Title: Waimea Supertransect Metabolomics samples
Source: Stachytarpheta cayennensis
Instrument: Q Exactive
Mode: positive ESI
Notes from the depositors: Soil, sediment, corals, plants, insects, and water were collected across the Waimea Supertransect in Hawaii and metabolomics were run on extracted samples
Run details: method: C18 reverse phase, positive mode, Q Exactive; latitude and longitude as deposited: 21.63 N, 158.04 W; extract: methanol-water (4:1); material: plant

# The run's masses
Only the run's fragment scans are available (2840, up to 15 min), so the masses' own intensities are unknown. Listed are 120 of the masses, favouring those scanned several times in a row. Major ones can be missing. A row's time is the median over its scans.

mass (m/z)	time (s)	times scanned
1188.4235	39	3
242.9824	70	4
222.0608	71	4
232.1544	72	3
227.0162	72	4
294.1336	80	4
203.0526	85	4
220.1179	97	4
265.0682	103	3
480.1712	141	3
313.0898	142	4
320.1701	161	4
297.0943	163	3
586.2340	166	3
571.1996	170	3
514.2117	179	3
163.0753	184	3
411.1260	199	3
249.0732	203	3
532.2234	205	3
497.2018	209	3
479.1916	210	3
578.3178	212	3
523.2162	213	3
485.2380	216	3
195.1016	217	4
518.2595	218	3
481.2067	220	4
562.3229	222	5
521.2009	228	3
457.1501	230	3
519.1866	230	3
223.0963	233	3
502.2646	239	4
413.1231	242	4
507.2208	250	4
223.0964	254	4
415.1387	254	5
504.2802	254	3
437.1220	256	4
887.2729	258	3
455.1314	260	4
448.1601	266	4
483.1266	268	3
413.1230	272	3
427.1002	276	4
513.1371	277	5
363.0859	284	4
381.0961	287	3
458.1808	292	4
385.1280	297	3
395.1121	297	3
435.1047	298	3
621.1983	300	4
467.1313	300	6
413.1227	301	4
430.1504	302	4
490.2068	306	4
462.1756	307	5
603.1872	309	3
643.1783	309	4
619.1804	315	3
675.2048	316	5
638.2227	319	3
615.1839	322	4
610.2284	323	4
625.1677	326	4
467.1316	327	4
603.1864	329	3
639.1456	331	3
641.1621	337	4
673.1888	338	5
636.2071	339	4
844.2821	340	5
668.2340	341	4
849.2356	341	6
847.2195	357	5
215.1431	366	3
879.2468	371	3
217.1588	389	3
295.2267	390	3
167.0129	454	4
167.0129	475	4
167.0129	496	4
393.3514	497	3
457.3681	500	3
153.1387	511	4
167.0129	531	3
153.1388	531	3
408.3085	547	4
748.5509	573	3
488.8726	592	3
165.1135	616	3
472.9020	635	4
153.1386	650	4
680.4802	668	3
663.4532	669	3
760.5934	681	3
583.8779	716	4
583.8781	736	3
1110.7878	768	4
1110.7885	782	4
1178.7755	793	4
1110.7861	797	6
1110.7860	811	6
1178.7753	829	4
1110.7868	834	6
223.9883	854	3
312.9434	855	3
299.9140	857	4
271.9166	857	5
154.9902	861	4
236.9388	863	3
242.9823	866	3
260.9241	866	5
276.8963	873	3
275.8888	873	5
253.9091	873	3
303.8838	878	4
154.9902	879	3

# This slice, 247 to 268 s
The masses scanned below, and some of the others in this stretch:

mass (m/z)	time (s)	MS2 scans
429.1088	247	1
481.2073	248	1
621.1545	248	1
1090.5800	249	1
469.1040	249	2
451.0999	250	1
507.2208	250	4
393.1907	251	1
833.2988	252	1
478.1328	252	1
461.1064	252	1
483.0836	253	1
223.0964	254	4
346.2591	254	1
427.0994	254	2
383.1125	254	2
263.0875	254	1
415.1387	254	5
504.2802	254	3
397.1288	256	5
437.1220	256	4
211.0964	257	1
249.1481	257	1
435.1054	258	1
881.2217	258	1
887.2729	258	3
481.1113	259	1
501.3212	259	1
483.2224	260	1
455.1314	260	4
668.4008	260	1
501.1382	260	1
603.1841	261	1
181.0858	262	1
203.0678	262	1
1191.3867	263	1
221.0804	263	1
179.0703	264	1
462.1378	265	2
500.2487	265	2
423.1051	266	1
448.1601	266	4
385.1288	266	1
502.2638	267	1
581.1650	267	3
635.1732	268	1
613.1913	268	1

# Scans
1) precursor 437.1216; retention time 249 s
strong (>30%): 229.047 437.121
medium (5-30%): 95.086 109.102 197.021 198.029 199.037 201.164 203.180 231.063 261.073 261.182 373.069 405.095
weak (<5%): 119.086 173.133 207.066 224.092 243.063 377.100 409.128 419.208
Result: C22H22NaO8+; most likely C22H22O8 as [M+Na]+. No structure assigned. This scan alone may not settle the call. Estimated probability 0.91.
Peak formulas, by exact mass:
  95.086 C7H11+
  109.102 C8H13+
  119.086 C9H11+
  173.133 C13H17+
  197.021 C10H6NaO3+
  198.029 C10H7NaO3+•
  199.037 C10H8NaO3+
  207.066 C11H11O4+
  229.047 C11H10NaO4+
  231.063 C11H12NaO4+
  243.063 C12H12NaO4+
  261.073 C12H14NaO5+
  377.100 C20H18NaO6+
  405.095 C21H18NaO7+
  409.128 C21H22NaO7+
  437.121 C22H22NaO8+ precursor

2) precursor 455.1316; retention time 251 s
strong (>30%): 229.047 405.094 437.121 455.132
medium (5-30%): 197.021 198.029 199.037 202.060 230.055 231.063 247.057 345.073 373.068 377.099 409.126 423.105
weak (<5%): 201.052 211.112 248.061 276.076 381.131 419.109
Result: Tentative composition C22H24NaO9+. Estimated probability 0.66.
Peak formulas, by exact mass:
  197.021 C10H6NaO3+
  198.029 C10H7NaO3+•
  199.037 C10H8NaO3+
  229.047 C11H10NaO4+
  231.063 C11H12NaO4+
  377.099 C20H18NaO6+
  409.126 C21H22NaO7+
  423.105 C21H20NaO8+
  437.121 C22H22NaO8+
  455.132 C22H24NaO9+ precursor

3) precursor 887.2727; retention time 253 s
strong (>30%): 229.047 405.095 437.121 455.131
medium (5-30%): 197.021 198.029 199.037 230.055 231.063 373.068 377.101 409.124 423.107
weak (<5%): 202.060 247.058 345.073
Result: Tentative composition C44H48NaO18+. Estimated probability 0.70.
Peak formulas, by exact mass:
  197.021 C10H6NaO3+
  198.029 C10H7NaO3+•
  199.037 C10H8NaO3+
  229.047 C11H10NaO4+
  231.063 C11H12NaO4+
  247.058 C11H12NaO5+
  377.101 C20H18NaO6+
  405.095 C21H18NaO7+
  409.124 C30H17O2+
  437.121 C22H22NaO8+
  455.131 C22H24NaO9+

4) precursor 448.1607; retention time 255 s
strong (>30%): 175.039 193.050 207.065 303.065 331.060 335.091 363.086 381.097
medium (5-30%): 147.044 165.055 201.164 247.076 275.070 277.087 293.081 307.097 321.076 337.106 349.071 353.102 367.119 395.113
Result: Tentative composition C22H26NO9+. Another ion of the same compound would help confirm this. Estimated probability 0.65.
Peak formulas, by exact mass:
  147.044 C9H7O2+
  165.055 C9H9O3+
  175.039 C10H7O3+
  193.050 C10H9O4+
  201.164 C15H21+
  207.065 C11H11O4+
  303.065 C19H11O4+
  307.097 C19H15O4+
  321.076 C19H13O5+
  331.060 C20H11O5+
  335.091 C20H15O5+
  349.071 C20H13O6+
  353.102 C20H17O6+
  363.086 C21H15O6+
  367.119 C21H19O6+
  381.097 C21H17O7+
  395.113 C22H19O7+

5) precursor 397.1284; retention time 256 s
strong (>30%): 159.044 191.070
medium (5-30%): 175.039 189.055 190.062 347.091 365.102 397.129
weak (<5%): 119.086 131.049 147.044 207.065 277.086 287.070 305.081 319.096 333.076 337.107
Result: Composition C22H21O7+; not identified further. Estimated probability 0.99.
Peak formulas, by exact mass:
  131.049 C9H7O+
  159.044 C10H7O2+
  175.039 C10H7O3+
  189.055 C11H9O3+
  190.062 C11H10O3+•
  191.070 C11H11O3+
  347.091 C21H15O5+
  365.102 C21H17O6+
  397.129 C22H21O7+ precursor

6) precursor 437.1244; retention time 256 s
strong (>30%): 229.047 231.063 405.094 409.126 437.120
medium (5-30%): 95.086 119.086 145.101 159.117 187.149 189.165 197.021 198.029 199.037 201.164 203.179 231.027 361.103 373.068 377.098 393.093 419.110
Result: Small ions: 159.117 C12H15+, 145.101 C11H13+, 119.086 C9H11+, 95.086 C7H11+. No confident formula. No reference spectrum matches.

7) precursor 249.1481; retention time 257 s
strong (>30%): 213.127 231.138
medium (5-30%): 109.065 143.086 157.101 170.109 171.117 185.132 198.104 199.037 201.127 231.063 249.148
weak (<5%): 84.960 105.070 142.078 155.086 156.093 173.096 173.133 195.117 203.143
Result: C15H21O3+; most likely C15H20O3 as [M+H]+. No structure assigned. Estimated probability 0.86.
Peak formulas, by exact mass:
  109.065 C7H9O+
  143.086 C11H11+
  157.101 C12H13+
  170.109 C13H14+•
  171.117 C13H15+
  185.132 C14H17+
  198.104 C14H14O+•
  201.127 C14H17O+
  213.127 C15H17O+
  231.138 C15H19O2+
  249.148 C15H21O3+ precursor

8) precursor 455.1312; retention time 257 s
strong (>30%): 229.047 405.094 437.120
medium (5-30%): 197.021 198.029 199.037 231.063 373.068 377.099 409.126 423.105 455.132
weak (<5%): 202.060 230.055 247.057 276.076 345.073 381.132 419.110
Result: Tentative composition C22H24NaO9+. Estimated probability 0.66.
Peak formulas, by exact mass:
  197.021 C10H6NaO3+
  198.029 C10H7NaO3+•
  199.037 C10H8NaO3+
  229.047 C11H10NaO4+
  231.063 C11H12NaO4+
  247.057 C11H12NaO5+
  377.099 C20H18NaO6+
  409.126 C21H22NaO7+
  423.105 C21H20NaO8+
  437.120 C22H22NaO8+
  455.132 C22H24NaO9+ precursor

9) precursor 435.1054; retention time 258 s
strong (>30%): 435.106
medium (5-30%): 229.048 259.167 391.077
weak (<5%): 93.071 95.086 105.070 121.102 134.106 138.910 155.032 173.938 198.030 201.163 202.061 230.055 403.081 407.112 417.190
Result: Tentative composition C22H20NaO8+. Estimated probability 0.70.
Peak formulas, by exact mass:
  93.071 C7H9+
  95.086 C7H11+
  105.070 C8H9+
  121.102 C9H13+
  155.032 C5H8NaO4+
  198.030 C10H7NaO3+•
  202.061 C10H11NaO3+•
  229.048 C11H10NaO4+
  230.055 C11H11NaO4+•
  407.112 C21H20NaO7+
  435.106 C22H20NaO8+ precursor

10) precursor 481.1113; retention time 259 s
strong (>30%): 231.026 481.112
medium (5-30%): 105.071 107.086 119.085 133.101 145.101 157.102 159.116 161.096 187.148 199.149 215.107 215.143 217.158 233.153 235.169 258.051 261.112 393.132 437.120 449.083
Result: C23H22NaO10+; most likely C23H22O10 as [M+Na]+. No structure assigned. This scan alone may not settle the call. Estimated probability 0.91.
Peak formulas, by exact mass:
  105.071 C8H9+
  107.086 C8H11+
  119.085 C9H11+
  133.101 C10H13+
  145.101 C11H13+
  157.102 C12H13+
  159.116 C12H15+
  161.096 C11H13O+
  199.149 C15H19+
  215.107 C14H15O2+
  215.143 C15H19O+
  231.026 C10H8NaO5+
  261.112 C15H17O4+
  393.132 C21H22NaO6+
  437.120 C22H22NaO8+
  481.112 C23H22NaO10+ precursor

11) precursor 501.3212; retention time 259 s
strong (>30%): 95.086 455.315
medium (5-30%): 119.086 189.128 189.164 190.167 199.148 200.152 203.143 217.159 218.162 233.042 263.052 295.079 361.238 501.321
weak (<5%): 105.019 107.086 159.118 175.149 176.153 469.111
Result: C30H45O6+; most likely C30H44O6 as [M+H]+. No structure assigned. Estimated probability 0.78.
Peak formulas, by exact mass:
  95.086 C7H11+
  107.086 C8H11+
  119.086 C9H11+
  159.118 C12H15+
  175.149 C13H19+
  189.128 C13H17O+
  189.164 C14H21+
  199.148 C15H19+
  203.143 C14H19O+
  217.159 C15H21O+
  361.238 C22H33O4+
  455.315 C29H43O4+
  501.321 C30H45O6+ precursor

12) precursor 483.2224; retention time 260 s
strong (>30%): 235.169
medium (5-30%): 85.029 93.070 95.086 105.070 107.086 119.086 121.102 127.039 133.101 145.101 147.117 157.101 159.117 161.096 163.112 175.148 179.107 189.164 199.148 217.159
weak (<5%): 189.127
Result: C24H35O10+; most likely C24H34O10 as [M+H]+. No structure assigned. Estimated probability 0.95.
Peak formulas, by exact mass:
  85.029 C4H5O2+
  93.070 C7H9+
  95.086 C7H11+
  105.070 C8H9+
  107.086 C8H11+
  119.086 C9H11+
  121.102 C9H13+
  127.039 C6H7O3+
  133.101 C10H13+
  145.101 C11H13+
  147.117 C11H15+
  157.101 C12H13+
  159.117 C12H15+
  161.096 C11H13O+
  163.112 C11H15O+
  175.148 C13H19+
  179.107 C11H15O2+
  189.127 C13H17O+
  189.164 C14H21+
  199.148 C15H19+
  217.159 C15H21O+
  235.169 C15H23O2+

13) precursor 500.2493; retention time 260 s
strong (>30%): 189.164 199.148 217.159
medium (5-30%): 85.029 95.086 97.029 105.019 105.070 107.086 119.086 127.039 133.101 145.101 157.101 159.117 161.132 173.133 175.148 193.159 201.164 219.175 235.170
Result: C24H38NO10+; most likely C24H34O10 as [M+NH4]+. No structure assigned. Estimated probability 0.97.
Peak formulas, by exact mass:
  85.029 C4H5O2+
  95.086 C7H11+
  97.029 C5H5O2+
  105.019 C3H5O4+
  105.070 C8H9+
  107.086 C8H11+
  119.086 C9H11+
  127.039 C6H7O3+
  133.101 C10H13+
  145.101 C11H13+
  157.101 C12H13+
  159.117 C12H15+
  161.132 C12H17+
  173.133 C13H17+
  175.148 C13H19+
  189.164 C14H21+
  193.159 C13H21O+
  199.148 C15H19+
  201.164 C15H21+
  217.159 C15H21O+
  219.175 C15H23O+
  235.170 C15H23O2+

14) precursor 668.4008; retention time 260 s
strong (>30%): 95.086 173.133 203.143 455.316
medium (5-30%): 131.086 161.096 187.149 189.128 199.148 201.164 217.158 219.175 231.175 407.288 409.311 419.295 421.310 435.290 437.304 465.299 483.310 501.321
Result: C35H58NO11+; most likely C35H54O11 as [M+NH4]+. No structure assigned. Estimated probability 0.99.
Peak formulas, by exact mass:
  95.086 C7H11+
  131.086 C10H11+
  161.096 C11H13O+
  173.133 C13H17+
  187.149 C14H19+
  189.128 C13H17O+
  199.148 C15H19+
  201.164 C15H21+
  203.143 C14H19O+
  219.175 C15H23O+
  231.175 C16H23O+
  409.311 C28H41O2+
  455.316 C29H43O4+
  501.321 C30H45O6+

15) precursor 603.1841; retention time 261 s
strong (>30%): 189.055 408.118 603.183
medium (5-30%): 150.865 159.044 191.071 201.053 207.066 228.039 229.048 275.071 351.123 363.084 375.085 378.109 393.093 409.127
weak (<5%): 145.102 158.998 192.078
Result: C31H32NaO11+; most likely C31H32O11 as [M+Na]+. No structure assigned. This scan alone may not settle the call. Estimated probability 0.89.
Possible structures for C31H32O11 [M+Na]+ (probability):
  COc1cc(C(=O)C(CO)Oc2c(OC)cc(C3Oc4c(OC)cc(C=CC=O)cc4C3CO)cc2OC)ccc1O (in silico): 0.13
  none of these: 0.87
Peak formulas, by exact mass:
  145.102 C11H13+
  159.044 C10H7O2+
  189.055 C11H9O3+
  191.071 C11H11O3+
  201.053 C10H10NaO3+
  207.066 C11H11O4+
  229.048 C11H10NaO4+
  275.071 C18H11O3+
  351.123 C21H19O5+
  363.084 C19H16NaO6+
  375.085 C20H16NaO6+
  408.118 C21H21NaO7+•
  409.127 C21H22NaO7+
  603.183 C31H32NaO11+ precursor

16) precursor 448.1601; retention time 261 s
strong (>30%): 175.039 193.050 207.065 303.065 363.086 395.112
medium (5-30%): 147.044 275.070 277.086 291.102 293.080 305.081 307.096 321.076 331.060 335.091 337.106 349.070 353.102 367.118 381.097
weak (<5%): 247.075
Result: Tentative composition C22H26NO9+. Another ion of the same compound would help confirm this. Estimated probability 0.71.
Peak formulas, by exact mass:
  147.044 C9H7O2+
  175.039 C10H7O3+
  193.050 C10H9O4+
  207.065 C11H11O4+
  291.102 C19H15O3+
  303.065 C19H11O4+
  305.081 C19H13O4+
  307.096 C19H15O4+
  321.076 C19H13O5+
  331.060 C20H11O5+
  335.091 C20H15O5+
  353.102 C20H17O6+
  363.086 C21H15O6+
  367.118 C21H19O6+
  381.097 C21H17O7+
  395.112 C22H19O7+

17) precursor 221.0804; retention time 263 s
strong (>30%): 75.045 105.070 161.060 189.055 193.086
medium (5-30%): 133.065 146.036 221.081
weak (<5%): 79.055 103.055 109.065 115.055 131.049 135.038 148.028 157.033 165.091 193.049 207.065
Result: Composition C12H13O4+; not identified further. Estimated probability 1.00.
Peak formulas, by exact mass:
  75.045 C3H7O2+
  105.070 C8H9+
  131.049 C9H7O+
  133.065 C9H9O+
  146.036 C9H6O2+•
  161.060 C10H9O2+
  189.055 C11H9O3+
  193.086 C11H13O3+
  221.081 C12H13O4+ precursor

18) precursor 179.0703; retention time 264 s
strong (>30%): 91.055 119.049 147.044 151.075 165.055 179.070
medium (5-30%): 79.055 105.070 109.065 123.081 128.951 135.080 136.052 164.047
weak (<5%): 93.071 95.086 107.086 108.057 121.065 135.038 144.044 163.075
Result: Level 3: related to the [M+H-H2O]+ ion of IsoFerulic acid, COc1ccc(C=CC(=O)O)cc1O, with +H2 (+2.0157 Da). That gives C10H11O3+. Probably two more hydrogens (a reduced form); the site is not known. The link is tentative.
Peak formulas, by exact mass:
  79.055 C6H7+
  91.055 C7H7+
  93.071 C7H9+
  95.086 C7H11+
  105.070 C8H9+
  109.065 C7H9O+
  119.049 C8H7O+
  121.065 C8H9O+
  123.081 C8H11O+
  147.044 C9H7O2+
  151.075 C9H11O2+
  164.047 C9H8O3+•
  165.055 C9H9O3+
  179.070 C10H11O3+ precursor

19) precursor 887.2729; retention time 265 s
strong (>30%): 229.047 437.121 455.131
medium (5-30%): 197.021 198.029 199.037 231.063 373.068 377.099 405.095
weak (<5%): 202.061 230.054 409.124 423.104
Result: Tentative composition C44H48NaO18+. Estimated probability 0.70.
Peak formulas, by exact mass:
  197.021 C10H6NaO3+
  199.037 C10H8NaO3+
  229.047 C11H10NaO4+
  231.063 C11H12NaO4+
  373.068 C20H14NaO6+
  377.099 C20H18NaO6+
  405.095 C21H18NaO7+
  409.124 C30H17O2+
  437.121 C22H22NaO8+
  455.131 C22H24NaO9+

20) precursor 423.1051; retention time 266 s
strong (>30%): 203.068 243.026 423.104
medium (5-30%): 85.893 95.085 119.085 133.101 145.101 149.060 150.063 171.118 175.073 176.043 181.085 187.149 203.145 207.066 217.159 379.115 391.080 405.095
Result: C21H20NaO8+; most likely C21H20O8 as [M+Na]+. No structure assigned. Estimated probability 0.91.
Peak formulas, by exact mass:
  95.085 C7H11+
  119.085 C9H11+
  133.101 C10H13+
  145.101 C11H13+
  149.060 C9H9O2+
  175.073 C9H12NaO2+
  181.085 C10H13O3+
  203.068 C10H12NaO3+
  207.066 C11H11O4+
  243.026 C11H8NaO5+
  379.115 C20H20NaO6+
  391.080 C20H16NaO7+
  405.095 C21H18NaO7+
  423.104 C21H20NaO8+ precursor

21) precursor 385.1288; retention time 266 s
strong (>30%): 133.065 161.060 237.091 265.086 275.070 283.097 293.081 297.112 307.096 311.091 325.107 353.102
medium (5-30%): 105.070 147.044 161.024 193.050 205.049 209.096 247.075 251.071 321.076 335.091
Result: Composition C21H21O7+; not identified further. Estimated probability 0.99.
Peak formulas, by exact mass:
  105.070 C8H9+
  133.065 C9H9O+
  147.044 C9H7O2+
  161.024 C9H5O3+
  161.060 C10H9O2+
  193.050 C10H9O4+
  205.049 C11H9O4+
  209.096 C15H13O+
  237.091 C16H13O2+
  247.075 C17H11O2+
  251.071 C16H11O3+
  265.086 C17H13O3+
  275.070 C18H11O3+
  283.097 C17H15O4+
  293.081 C18H13O4+
  297.112 C18H17O4+
  307.096 C19H15O4+
  311.091 C18H15O5+
  321.076 C19H13O5+
  325.107 C19H17O5+
  353.102 C20H17O6+

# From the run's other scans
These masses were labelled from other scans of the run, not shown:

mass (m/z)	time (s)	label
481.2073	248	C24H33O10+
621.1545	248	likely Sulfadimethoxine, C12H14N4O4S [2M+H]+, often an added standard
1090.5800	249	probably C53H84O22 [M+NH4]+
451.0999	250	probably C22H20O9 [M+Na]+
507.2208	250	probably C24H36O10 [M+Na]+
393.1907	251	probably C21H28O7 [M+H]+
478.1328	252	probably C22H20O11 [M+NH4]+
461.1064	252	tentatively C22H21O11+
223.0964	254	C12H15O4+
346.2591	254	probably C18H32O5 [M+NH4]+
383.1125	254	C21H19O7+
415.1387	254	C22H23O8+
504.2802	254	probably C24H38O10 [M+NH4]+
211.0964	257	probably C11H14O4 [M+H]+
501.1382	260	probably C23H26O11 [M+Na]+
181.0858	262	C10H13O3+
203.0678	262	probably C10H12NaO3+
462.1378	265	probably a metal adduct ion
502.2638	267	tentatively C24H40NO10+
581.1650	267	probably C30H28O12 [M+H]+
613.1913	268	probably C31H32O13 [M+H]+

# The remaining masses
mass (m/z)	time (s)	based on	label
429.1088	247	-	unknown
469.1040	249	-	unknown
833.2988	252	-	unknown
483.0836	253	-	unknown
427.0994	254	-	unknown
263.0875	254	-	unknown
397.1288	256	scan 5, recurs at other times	C22H21O7+ (perhaps background, or a peak's tail)
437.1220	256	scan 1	probably C22H22O8 [M+Na]+
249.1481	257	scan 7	probably C15H20O3 [M+H]+
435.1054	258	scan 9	tentatively C22H20NaO8+
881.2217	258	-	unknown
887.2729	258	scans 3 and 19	tentatively C44H48NaO18+
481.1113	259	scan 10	probably C23H22O10 [M+Na]+
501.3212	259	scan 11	probably C30H44O6 [M+H]+
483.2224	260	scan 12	probably C24H34O10 [M+H]+
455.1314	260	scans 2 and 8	tentatively C22H24NaO9+
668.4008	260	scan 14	probably C35H54O11 [M+NH4]+
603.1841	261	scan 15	probably C31H32O11 [M+Na]+
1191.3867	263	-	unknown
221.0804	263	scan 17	C12H13O4+
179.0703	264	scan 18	C10H11O3+
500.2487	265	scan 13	probably C24H34O10 [M+NH4]+
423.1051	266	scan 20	probably C21H20O8 [M+Na]+
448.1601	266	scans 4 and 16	tentatively C22H26NO9+
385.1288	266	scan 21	C21H21O7+
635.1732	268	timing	probably [M+Na]+ of the molecule that gives 613.1913 (C31H32O13)

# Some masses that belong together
- At 268 s, 2 masses probably come from one molecule, C31H32O13: 613.1913 [M+H]+ and 635.1732 [M+Na]+.